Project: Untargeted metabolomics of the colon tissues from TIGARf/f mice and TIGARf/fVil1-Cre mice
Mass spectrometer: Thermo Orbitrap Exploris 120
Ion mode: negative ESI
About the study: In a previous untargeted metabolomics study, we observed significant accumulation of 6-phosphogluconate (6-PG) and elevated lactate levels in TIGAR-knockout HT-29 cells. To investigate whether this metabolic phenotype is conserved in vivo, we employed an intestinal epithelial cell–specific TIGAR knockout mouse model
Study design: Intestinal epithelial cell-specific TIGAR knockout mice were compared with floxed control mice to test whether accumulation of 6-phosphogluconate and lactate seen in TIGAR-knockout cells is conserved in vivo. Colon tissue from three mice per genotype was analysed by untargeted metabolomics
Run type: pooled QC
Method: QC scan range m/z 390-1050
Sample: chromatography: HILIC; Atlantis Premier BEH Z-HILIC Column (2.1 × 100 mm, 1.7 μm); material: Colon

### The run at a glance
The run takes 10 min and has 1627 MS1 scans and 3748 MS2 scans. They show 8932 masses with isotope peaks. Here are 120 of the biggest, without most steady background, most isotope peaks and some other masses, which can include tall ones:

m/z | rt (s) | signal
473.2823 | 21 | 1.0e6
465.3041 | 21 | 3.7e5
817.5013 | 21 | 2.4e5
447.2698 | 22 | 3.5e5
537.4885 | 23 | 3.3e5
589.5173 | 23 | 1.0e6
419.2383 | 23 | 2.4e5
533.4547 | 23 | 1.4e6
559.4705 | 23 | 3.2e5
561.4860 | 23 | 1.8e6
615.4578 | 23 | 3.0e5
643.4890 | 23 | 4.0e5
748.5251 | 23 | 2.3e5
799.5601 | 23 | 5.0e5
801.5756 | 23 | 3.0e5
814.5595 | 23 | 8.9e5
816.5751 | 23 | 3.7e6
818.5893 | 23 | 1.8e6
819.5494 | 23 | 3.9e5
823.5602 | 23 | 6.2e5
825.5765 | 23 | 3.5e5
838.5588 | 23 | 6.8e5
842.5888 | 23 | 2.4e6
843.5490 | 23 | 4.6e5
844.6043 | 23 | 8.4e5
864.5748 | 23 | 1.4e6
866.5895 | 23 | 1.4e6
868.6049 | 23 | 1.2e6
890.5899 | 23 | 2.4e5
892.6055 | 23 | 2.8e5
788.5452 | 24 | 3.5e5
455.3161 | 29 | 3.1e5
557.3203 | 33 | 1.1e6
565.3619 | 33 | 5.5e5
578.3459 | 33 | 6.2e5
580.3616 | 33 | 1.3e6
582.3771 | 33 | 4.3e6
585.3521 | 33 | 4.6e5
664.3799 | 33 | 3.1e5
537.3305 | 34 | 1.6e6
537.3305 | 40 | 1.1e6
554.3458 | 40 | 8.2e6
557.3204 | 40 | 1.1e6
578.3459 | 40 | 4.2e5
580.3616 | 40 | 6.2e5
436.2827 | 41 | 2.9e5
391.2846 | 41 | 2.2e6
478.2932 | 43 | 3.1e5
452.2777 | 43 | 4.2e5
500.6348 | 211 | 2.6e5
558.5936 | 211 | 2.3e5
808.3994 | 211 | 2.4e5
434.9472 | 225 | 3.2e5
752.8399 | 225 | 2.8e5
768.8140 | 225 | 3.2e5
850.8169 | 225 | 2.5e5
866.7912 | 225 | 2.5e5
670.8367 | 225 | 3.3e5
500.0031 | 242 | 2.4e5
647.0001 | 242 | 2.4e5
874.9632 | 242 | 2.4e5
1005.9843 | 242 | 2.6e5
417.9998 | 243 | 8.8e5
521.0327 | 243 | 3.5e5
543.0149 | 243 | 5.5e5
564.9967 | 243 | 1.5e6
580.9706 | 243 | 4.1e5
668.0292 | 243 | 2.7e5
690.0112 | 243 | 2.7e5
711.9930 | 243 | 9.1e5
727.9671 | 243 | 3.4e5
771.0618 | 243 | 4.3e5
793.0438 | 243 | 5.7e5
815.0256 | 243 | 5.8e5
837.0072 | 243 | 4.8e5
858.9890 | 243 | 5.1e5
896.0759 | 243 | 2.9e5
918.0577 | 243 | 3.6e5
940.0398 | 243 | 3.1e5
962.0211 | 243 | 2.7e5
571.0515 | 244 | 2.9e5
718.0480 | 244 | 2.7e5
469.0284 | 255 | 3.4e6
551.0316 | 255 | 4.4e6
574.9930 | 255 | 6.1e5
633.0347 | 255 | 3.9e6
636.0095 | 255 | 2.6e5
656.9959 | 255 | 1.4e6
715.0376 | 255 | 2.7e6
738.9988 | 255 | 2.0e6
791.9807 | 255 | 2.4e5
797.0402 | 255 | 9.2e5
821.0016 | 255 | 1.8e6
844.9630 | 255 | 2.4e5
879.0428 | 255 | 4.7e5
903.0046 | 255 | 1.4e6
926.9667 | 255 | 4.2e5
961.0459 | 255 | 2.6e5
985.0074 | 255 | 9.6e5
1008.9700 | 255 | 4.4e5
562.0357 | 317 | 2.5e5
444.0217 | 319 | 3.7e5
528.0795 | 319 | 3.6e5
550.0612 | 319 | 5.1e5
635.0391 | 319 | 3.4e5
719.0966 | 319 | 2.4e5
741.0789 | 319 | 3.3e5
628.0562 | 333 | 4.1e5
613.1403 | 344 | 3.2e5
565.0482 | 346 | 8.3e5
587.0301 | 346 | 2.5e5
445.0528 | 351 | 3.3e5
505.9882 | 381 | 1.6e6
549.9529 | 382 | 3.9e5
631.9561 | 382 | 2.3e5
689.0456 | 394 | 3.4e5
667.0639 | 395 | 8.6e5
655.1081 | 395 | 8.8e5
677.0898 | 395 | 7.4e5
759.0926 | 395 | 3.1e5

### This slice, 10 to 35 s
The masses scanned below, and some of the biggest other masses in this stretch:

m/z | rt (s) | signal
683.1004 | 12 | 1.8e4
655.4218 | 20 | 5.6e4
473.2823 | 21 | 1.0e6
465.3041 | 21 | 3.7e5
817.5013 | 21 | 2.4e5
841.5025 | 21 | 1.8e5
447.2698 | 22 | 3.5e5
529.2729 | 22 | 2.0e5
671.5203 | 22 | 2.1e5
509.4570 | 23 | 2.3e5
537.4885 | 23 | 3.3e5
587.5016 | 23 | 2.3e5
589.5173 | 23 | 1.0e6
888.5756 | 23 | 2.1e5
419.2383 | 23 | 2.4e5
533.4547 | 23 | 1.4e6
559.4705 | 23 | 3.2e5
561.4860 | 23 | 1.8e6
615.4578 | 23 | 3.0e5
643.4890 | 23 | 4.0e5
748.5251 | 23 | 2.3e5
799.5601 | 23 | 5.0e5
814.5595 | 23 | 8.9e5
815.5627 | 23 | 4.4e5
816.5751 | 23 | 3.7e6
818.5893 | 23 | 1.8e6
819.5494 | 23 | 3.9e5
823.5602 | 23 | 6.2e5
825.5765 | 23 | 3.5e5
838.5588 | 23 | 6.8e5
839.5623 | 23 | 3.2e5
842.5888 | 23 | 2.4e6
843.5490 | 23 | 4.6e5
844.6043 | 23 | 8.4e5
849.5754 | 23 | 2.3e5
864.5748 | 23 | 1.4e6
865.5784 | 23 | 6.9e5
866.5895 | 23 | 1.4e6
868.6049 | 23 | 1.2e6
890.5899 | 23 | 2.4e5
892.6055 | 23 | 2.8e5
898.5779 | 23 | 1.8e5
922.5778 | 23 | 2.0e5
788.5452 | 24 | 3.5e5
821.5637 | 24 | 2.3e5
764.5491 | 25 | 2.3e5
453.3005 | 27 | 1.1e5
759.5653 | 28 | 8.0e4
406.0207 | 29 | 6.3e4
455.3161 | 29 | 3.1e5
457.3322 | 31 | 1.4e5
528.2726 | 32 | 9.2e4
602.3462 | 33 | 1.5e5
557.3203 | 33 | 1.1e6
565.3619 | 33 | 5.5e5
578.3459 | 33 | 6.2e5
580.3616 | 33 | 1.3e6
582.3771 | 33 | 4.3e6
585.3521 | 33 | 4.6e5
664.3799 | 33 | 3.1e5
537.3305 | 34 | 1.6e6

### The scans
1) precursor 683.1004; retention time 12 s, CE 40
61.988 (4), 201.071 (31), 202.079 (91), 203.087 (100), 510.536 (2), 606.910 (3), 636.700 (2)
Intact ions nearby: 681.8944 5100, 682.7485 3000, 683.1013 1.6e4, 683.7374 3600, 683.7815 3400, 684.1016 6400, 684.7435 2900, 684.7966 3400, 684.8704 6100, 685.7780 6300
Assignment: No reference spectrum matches. Candidate ion formulas, none certain: C30H23N2O17- 0.31.

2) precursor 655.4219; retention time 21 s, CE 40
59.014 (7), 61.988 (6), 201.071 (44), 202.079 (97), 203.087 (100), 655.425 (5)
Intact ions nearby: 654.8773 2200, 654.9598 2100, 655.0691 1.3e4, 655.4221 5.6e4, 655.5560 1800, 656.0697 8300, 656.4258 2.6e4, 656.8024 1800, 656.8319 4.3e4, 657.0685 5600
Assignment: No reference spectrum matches. Candidate ion formulas, none certain: C39H59O8- 0.75. Top candidate: [M-H]- of C39H60O8. Fragments with one fitting formula: 59.014 C2H3O2-.

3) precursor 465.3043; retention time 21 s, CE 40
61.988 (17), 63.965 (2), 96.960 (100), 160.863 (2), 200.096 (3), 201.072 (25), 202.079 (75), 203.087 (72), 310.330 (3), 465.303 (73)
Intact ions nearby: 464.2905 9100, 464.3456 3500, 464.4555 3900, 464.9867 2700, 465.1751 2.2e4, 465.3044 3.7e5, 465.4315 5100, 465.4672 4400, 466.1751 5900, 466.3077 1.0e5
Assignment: Ion formula probably C27H45O4S-. (p = 0.67).
Peak formulas, by exact mass: 96.960 HO4S- | 465.303 precursor

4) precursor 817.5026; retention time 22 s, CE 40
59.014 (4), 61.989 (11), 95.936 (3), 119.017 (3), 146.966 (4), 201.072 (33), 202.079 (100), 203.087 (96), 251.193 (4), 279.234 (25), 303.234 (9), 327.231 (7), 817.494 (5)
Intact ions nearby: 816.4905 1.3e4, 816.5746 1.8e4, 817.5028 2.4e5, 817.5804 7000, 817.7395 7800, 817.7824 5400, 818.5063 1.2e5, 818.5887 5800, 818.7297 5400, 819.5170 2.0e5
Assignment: Ion formula probably C46H74O10P-. (p = 0.53).
Peak formulas, by exact mass: 59.014 C2H3O2- | 279.234 C18H31O2- | 303.234 C20H31O2- | 327.231 C15H36O5P- | 817.494 precursor

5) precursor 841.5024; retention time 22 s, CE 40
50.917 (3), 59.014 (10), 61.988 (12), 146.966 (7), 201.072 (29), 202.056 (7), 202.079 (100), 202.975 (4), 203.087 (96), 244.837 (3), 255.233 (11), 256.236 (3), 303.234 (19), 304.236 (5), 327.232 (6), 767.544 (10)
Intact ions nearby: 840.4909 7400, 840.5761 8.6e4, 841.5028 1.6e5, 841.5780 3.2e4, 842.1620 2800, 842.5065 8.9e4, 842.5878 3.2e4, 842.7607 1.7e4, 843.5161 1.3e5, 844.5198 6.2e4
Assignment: Ion formula probably C48H74O10P-. (p = 0.87). Likely class: Glycerophospholipids.
Peak formulas, by exact mass: 59.014 C2H3O2- | 255.233 C16H31O2- | 303.234 C20H31O2- | 327.232 C15H36O5P-

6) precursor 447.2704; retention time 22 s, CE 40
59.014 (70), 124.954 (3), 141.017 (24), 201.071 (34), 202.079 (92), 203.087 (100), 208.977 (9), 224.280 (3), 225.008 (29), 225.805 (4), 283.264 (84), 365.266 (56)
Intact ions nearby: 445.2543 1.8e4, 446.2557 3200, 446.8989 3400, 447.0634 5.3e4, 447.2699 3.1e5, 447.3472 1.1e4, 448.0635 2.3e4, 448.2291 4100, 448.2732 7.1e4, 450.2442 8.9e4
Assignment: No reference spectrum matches. Candidate ion formulas, none certain: C23H44O4PS- 0.21. Fragments with one fitting formula: 59.014 C2H3O2-.

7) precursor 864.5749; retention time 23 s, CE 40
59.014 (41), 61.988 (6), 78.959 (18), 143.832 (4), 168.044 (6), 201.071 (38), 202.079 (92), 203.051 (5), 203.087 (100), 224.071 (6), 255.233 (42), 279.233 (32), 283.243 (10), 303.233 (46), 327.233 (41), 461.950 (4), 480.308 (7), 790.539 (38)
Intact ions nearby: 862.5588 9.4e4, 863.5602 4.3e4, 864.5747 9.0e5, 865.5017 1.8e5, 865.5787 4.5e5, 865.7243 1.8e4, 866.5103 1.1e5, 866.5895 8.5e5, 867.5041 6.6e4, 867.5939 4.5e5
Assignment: phosphatidylcholine; PC 38:6; C46H80NO8P; [M+CH3COO]-.
Peak formulas, by exact mass: 59.014 C2H3O2- | 78.959 O3P- | 168.044 C4H11NO4P- | 255.233 C16H31O2- | 279.233 C18H31O2- | 283.243 C21H31- | 303.233 C20H31O2- | 327.233 C22H31O2- | 790.539 C45H77NO8P- (loss of C3H6O2)

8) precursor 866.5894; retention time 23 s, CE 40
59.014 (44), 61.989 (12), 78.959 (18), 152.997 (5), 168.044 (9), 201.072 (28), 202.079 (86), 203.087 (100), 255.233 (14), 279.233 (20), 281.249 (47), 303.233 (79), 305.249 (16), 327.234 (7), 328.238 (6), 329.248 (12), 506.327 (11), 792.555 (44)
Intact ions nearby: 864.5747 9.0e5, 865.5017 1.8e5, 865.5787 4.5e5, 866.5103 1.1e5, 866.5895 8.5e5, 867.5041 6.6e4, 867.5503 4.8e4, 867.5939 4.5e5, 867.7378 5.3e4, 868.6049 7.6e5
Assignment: The fragments point to phosphatidylcholine: PC 18:1_20:4, C46H82NO8P, [M+CH3COO]-.
Peak formulas, by exact mass: 59.014 C2H3O2- | 78.959 O3P- | 152.997 C3H6O5P- | 168.044 C4H11NO4P- | 255.233 C16H31O2- | 279.233 C18H31O2- | 281.249 C18H33O2- | 303.233 C20H31O2- | 305.249 C20H33O2- | 327.234 C22H31O2- | 329.248 C22H33O2- | 792.555 C45H79NO8P- (loss of C3H6O2)

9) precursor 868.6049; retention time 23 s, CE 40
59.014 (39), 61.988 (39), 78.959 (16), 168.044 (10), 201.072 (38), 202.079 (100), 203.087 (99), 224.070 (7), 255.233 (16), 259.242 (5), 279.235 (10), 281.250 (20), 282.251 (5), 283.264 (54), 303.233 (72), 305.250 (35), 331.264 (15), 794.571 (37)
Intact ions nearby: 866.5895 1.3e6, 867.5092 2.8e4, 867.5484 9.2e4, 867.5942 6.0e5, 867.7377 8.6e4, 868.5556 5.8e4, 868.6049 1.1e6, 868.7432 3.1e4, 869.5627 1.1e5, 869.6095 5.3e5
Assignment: Lipid: PC 38:4 (C46H84NO8P, [M+CH3COO]-).
Peak formulas, by exact mass: 59.014 C2H3O2- | 78.959 O3P- | 168.044 C4H11NO4P- | 224.070 C7H15NO5P- | 255.233 C16H31O2- | 281.250 C18H33O2- | 283.264 C18H35O2- | 303.233 C20H31O2- | 305.250 C20H33O2- | 331.264 C22H35O2- | 794.571 C45H81NO8P- (loss of C3H6O2)

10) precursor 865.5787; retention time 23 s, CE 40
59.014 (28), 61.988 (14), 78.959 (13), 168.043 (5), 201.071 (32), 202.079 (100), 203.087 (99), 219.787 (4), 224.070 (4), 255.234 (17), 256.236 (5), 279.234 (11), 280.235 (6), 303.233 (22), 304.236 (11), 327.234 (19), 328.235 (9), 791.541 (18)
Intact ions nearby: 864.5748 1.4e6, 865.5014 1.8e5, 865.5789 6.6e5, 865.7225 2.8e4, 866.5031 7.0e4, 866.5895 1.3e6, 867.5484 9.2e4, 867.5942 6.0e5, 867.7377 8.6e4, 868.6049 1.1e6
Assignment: Ion formula probably C48H83NO10P-. (p = 0.84) Likely class: Glycerophospholipids. The selected precursor is its M+1 isotope peak.

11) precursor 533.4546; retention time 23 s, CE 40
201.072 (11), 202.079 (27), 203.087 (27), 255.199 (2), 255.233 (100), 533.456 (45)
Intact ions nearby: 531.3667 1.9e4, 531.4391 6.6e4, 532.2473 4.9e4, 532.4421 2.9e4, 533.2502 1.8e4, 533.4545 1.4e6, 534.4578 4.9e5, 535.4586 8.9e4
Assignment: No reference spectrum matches. Candidate ion formulas, none certain: C29H61N2O6- 0.10.

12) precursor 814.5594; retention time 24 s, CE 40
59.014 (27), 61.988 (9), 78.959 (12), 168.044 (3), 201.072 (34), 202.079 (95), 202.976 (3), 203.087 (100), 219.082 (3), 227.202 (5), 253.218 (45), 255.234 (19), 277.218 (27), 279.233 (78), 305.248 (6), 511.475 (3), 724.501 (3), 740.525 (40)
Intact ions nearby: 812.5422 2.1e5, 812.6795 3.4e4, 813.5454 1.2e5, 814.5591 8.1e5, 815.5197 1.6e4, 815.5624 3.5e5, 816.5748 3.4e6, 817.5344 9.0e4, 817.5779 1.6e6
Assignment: Level 3: PC 34:3 | C42H78NO8P | [M+CH3COO]-.
Peak formulas, by exact mass: 59.014 C2H3O2- | 78.959 O3P- | 227.202 C14H27O2- | 253.218 C16H29O2- | 255.234 C16H31O2- | 277.218 C18H29O2- | 279.233 C18H31O2- | 305.248 C20H33O2- | 740.525 C41H75NO8P- (loss of C3H6O2)

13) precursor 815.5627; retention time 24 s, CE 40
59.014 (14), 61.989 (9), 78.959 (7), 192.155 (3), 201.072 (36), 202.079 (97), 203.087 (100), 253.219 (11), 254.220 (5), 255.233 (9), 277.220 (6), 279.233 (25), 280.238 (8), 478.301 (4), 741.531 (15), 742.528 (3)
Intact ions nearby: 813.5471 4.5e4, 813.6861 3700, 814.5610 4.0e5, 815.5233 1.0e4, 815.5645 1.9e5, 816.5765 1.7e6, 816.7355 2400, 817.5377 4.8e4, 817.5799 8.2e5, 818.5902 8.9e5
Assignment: [M+CH3COO]- of PC 34:3, C42H78NO8P. The selected precursor is its M+1 isotope peak. (p = 0.90)

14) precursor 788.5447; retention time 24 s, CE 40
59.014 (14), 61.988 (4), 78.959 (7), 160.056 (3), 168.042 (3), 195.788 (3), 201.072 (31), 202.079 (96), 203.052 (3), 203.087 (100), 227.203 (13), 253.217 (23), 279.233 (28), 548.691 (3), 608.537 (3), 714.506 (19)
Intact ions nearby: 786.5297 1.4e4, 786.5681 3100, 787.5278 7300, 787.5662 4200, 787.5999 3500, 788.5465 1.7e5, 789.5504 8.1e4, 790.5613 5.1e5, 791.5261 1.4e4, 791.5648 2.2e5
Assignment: Level 3: PC 32:2 | C40H76NO8P | [M+CH3COO]-.
Peak formulas, by exact mass: 59.014 C2H3O2- | 78.959 O3P- | 227.203 C14H27O2- | 253.217 C16H29O2- | 279.233 C18H31O2-

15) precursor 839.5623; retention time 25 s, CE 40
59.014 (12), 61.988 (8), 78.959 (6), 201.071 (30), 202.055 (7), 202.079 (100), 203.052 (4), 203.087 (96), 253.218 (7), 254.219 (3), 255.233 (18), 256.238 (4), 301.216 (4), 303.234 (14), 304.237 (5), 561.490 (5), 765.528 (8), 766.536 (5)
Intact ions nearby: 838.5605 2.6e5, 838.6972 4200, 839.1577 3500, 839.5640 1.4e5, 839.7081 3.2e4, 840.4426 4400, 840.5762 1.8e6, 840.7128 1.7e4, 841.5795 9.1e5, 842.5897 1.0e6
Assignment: Probably PC 36:5, C44H78NO8P, as [M+CH3COO]-. The selected precursor is its M+1 isotope peak. (p = 0.86)

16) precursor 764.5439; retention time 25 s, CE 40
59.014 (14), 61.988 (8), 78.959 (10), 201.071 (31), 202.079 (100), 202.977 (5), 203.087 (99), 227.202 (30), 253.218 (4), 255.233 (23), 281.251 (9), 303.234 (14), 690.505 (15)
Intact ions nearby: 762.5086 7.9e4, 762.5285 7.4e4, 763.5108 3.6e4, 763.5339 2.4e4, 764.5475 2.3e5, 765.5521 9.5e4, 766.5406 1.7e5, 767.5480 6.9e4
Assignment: [M+CH3COO]- of PC 14:0_16:0, C38H76NO8P (rule-based lipid annotation).
Peak formulas, by exact mass: 59.014 C2H3O2- | 78.959 O3P- | 227.202 C14H27O2- | 255.233 C16H31O2- | 303.234 C20H31O2-

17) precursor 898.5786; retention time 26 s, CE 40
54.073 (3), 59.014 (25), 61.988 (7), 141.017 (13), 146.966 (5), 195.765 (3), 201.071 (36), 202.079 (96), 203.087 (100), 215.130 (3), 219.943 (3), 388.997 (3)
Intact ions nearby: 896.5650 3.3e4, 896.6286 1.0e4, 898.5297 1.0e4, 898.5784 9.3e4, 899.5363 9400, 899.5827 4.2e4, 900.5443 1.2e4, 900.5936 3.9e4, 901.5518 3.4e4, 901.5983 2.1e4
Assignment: Ion formula probably C48H85NO12P-. This ion alone may not settle the call. (p = 0.55).
Peak formulas, by exact mass: 59.014 C2H3O2-

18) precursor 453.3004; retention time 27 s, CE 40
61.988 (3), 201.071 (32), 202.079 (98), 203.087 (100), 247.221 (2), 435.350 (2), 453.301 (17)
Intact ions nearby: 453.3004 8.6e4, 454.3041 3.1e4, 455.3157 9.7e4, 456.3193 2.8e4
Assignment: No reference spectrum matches. Candidate ion formulas, none certain: C29H41O4- 0.87. Top candidate: [M-H]- of C29H42O4.

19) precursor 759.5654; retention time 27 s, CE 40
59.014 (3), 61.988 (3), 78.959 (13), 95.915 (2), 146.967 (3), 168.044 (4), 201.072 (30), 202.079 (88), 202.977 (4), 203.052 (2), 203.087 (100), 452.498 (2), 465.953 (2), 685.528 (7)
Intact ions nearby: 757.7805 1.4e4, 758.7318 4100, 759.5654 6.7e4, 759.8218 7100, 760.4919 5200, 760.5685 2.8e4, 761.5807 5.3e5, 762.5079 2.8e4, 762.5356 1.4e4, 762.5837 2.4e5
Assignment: Probably SM 34:2;O2, C39H77N2O6P, as [M+CH3COO]-. (p = 0.90).
Peak formulas, by exact mass: 78.959 O3P- | 168.044 C4H11NO4P- | 685.528 C38H74N2O6P- (loss of C3H6O2)

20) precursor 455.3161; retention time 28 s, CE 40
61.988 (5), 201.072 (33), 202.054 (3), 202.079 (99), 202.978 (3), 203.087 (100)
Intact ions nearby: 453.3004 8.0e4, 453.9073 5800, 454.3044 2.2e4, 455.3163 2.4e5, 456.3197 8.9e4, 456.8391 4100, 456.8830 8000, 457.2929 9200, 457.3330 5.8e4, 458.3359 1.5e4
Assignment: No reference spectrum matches. Candidate ion formulas, none certain: C29H43O4- 0.88. Top candidate: [M-H]- of C29H44O4.

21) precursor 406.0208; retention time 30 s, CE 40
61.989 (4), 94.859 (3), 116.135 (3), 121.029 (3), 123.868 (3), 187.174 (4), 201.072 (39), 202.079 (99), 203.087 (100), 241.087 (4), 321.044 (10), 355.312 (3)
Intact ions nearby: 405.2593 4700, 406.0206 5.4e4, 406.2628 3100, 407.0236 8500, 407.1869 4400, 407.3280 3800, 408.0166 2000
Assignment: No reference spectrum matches. Candidate ion formulas, none certain: C12H14N3O9P2- 0.80. Top candidate: [M-H]- of C12H15N3O9P2.

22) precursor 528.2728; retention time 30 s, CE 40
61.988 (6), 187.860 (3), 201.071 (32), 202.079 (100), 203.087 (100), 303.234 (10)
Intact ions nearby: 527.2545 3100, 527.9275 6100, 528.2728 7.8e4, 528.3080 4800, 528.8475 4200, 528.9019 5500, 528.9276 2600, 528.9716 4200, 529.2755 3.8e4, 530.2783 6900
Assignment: Ion formula probably C26H43NO8P-. (p = 0.66).
Candidates for C26H44NO8P [M-H]-, with the chance of each: 0.13 CCCCCC=CCC=CCC=CCC=CCCCC(=O)OC(COC=O)COP(=O)(O)OCCN (in silico) | 0.03 CCCCCC=CCC=CCC=CCC=CCCCC(=O)OCC(COP(=O)(O)OCCN)OC=O (in silico) | 0.84 something else
Peak formulas, by exact mass: 303.234 C20H31O2-

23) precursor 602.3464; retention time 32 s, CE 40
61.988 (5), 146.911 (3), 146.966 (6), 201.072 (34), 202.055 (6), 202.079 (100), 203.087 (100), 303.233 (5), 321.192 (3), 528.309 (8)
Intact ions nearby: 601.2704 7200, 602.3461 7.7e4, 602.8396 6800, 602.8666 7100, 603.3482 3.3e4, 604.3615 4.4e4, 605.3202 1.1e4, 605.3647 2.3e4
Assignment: Ion formula probably C30H53NO9P-. (p = 0.50).
Peak formulas, by exact mass: 303.233 C20H31O2- | 528.309 C27H47NO7P- (loss of C3H6O2)

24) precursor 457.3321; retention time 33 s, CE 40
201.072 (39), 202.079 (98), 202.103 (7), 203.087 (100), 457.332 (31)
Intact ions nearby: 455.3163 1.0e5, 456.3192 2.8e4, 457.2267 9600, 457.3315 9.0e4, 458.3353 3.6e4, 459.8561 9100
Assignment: Ion formula probably C29H45O4-. (p = 0.64)

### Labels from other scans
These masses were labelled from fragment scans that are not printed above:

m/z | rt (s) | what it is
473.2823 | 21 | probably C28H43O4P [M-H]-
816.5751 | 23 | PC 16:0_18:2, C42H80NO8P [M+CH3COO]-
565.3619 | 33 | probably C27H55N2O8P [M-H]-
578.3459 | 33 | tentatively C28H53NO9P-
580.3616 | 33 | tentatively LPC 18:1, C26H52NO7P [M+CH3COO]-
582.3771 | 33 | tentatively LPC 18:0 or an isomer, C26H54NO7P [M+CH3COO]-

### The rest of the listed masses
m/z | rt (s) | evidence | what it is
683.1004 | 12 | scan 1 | not assigned
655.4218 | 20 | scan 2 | not assigned
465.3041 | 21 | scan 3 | tentatively C27H45O4S-
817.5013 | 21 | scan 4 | tentatively C46H74O10P-
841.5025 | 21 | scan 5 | tentatively C48H74O10P-
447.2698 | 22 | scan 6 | not assigned
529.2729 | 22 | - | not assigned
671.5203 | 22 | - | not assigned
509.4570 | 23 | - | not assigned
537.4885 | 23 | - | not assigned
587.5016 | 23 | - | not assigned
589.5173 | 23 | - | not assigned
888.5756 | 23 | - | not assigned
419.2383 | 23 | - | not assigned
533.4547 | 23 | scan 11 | not assigned
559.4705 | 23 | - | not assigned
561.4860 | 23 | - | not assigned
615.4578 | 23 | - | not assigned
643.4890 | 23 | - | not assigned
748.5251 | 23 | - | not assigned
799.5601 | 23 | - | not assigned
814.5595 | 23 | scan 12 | PC 34:3, C42H78NO8P [M+CH3COO]-
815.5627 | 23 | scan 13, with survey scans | probably an isotope peak of 814.5595
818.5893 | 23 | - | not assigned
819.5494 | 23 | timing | probably [M+NO3]- of the molecule that gives 816.5751 (PC 16:0_18:2)
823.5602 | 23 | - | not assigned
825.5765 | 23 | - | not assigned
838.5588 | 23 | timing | probably [M-H+CH3COONa]- of the molecule that gives 816.5751 (PC 16:0_18:2)
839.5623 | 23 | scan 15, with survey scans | probably an isotope peak of 838.5588
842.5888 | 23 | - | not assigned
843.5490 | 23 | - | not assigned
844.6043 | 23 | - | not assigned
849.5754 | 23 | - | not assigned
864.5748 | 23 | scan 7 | PC 38:6, C46H80NO8P [M+CH3COO]-
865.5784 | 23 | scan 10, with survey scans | probably an isotope peak of 864.5748
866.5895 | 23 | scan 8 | PC 18:1_20:4, C46H82NO8P [M+CH3COO]-
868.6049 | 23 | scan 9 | PC 38:4, C46H84NO8P [M+CH3COO]-
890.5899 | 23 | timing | probably [M-H+CH3COONa]- of the molecule that gives 868.6049 (PC 38:4)
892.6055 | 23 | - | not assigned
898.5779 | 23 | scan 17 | tentatively C48H85NO12P-
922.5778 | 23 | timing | probably [M+CF3COO]- of the molecule that gives 868.6049 (PC 38:4)
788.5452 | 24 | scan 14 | PC 32:2, C40H76NO8P [M+CH3COO]-
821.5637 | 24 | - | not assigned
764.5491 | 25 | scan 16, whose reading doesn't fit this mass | not assigned
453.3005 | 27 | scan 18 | not assigned
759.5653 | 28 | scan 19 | likely SM 34:2;O2, C39H77N2O6P [M+CH3COO]-
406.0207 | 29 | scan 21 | not assigned
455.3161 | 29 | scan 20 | not assigned
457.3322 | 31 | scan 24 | tentatively C29H45O4-
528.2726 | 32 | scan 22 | tentatively C26H43NO8P-
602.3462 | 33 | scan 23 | tentatively C30H53NO9P-
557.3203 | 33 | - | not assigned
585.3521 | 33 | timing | probably [M+NO3]- of the molecule that gives 582.3771 (tentatively LPC 18:0 or an isomer)
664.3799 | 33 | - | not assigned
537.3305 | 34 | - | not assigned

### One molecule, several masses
- At 23 s, 3 masses probably come from one molecule, PC 38:4 (C46H84NO8P): 868.6049 [M+CH3COO]-, 890.5899 [M-H+CH3COONa]- and 922.5778 [M+CF3COO]-.
- At 23 s, 3 masses probably come from one molecule, PC 16:0_18:2 (C42H80NO8P): 816.5751 [M+CH3COO]-, 819.5494 [M+NO3]- and 838.5588 [M-H+CH3COONa]-.
- At 33 s, 2 masses probably come from one molecule, tentatively LPC 18:0 or an isomer (C26H54NO7P): 582.3771 [M+CH3COO]- and 585.3521 [M+NO3]-.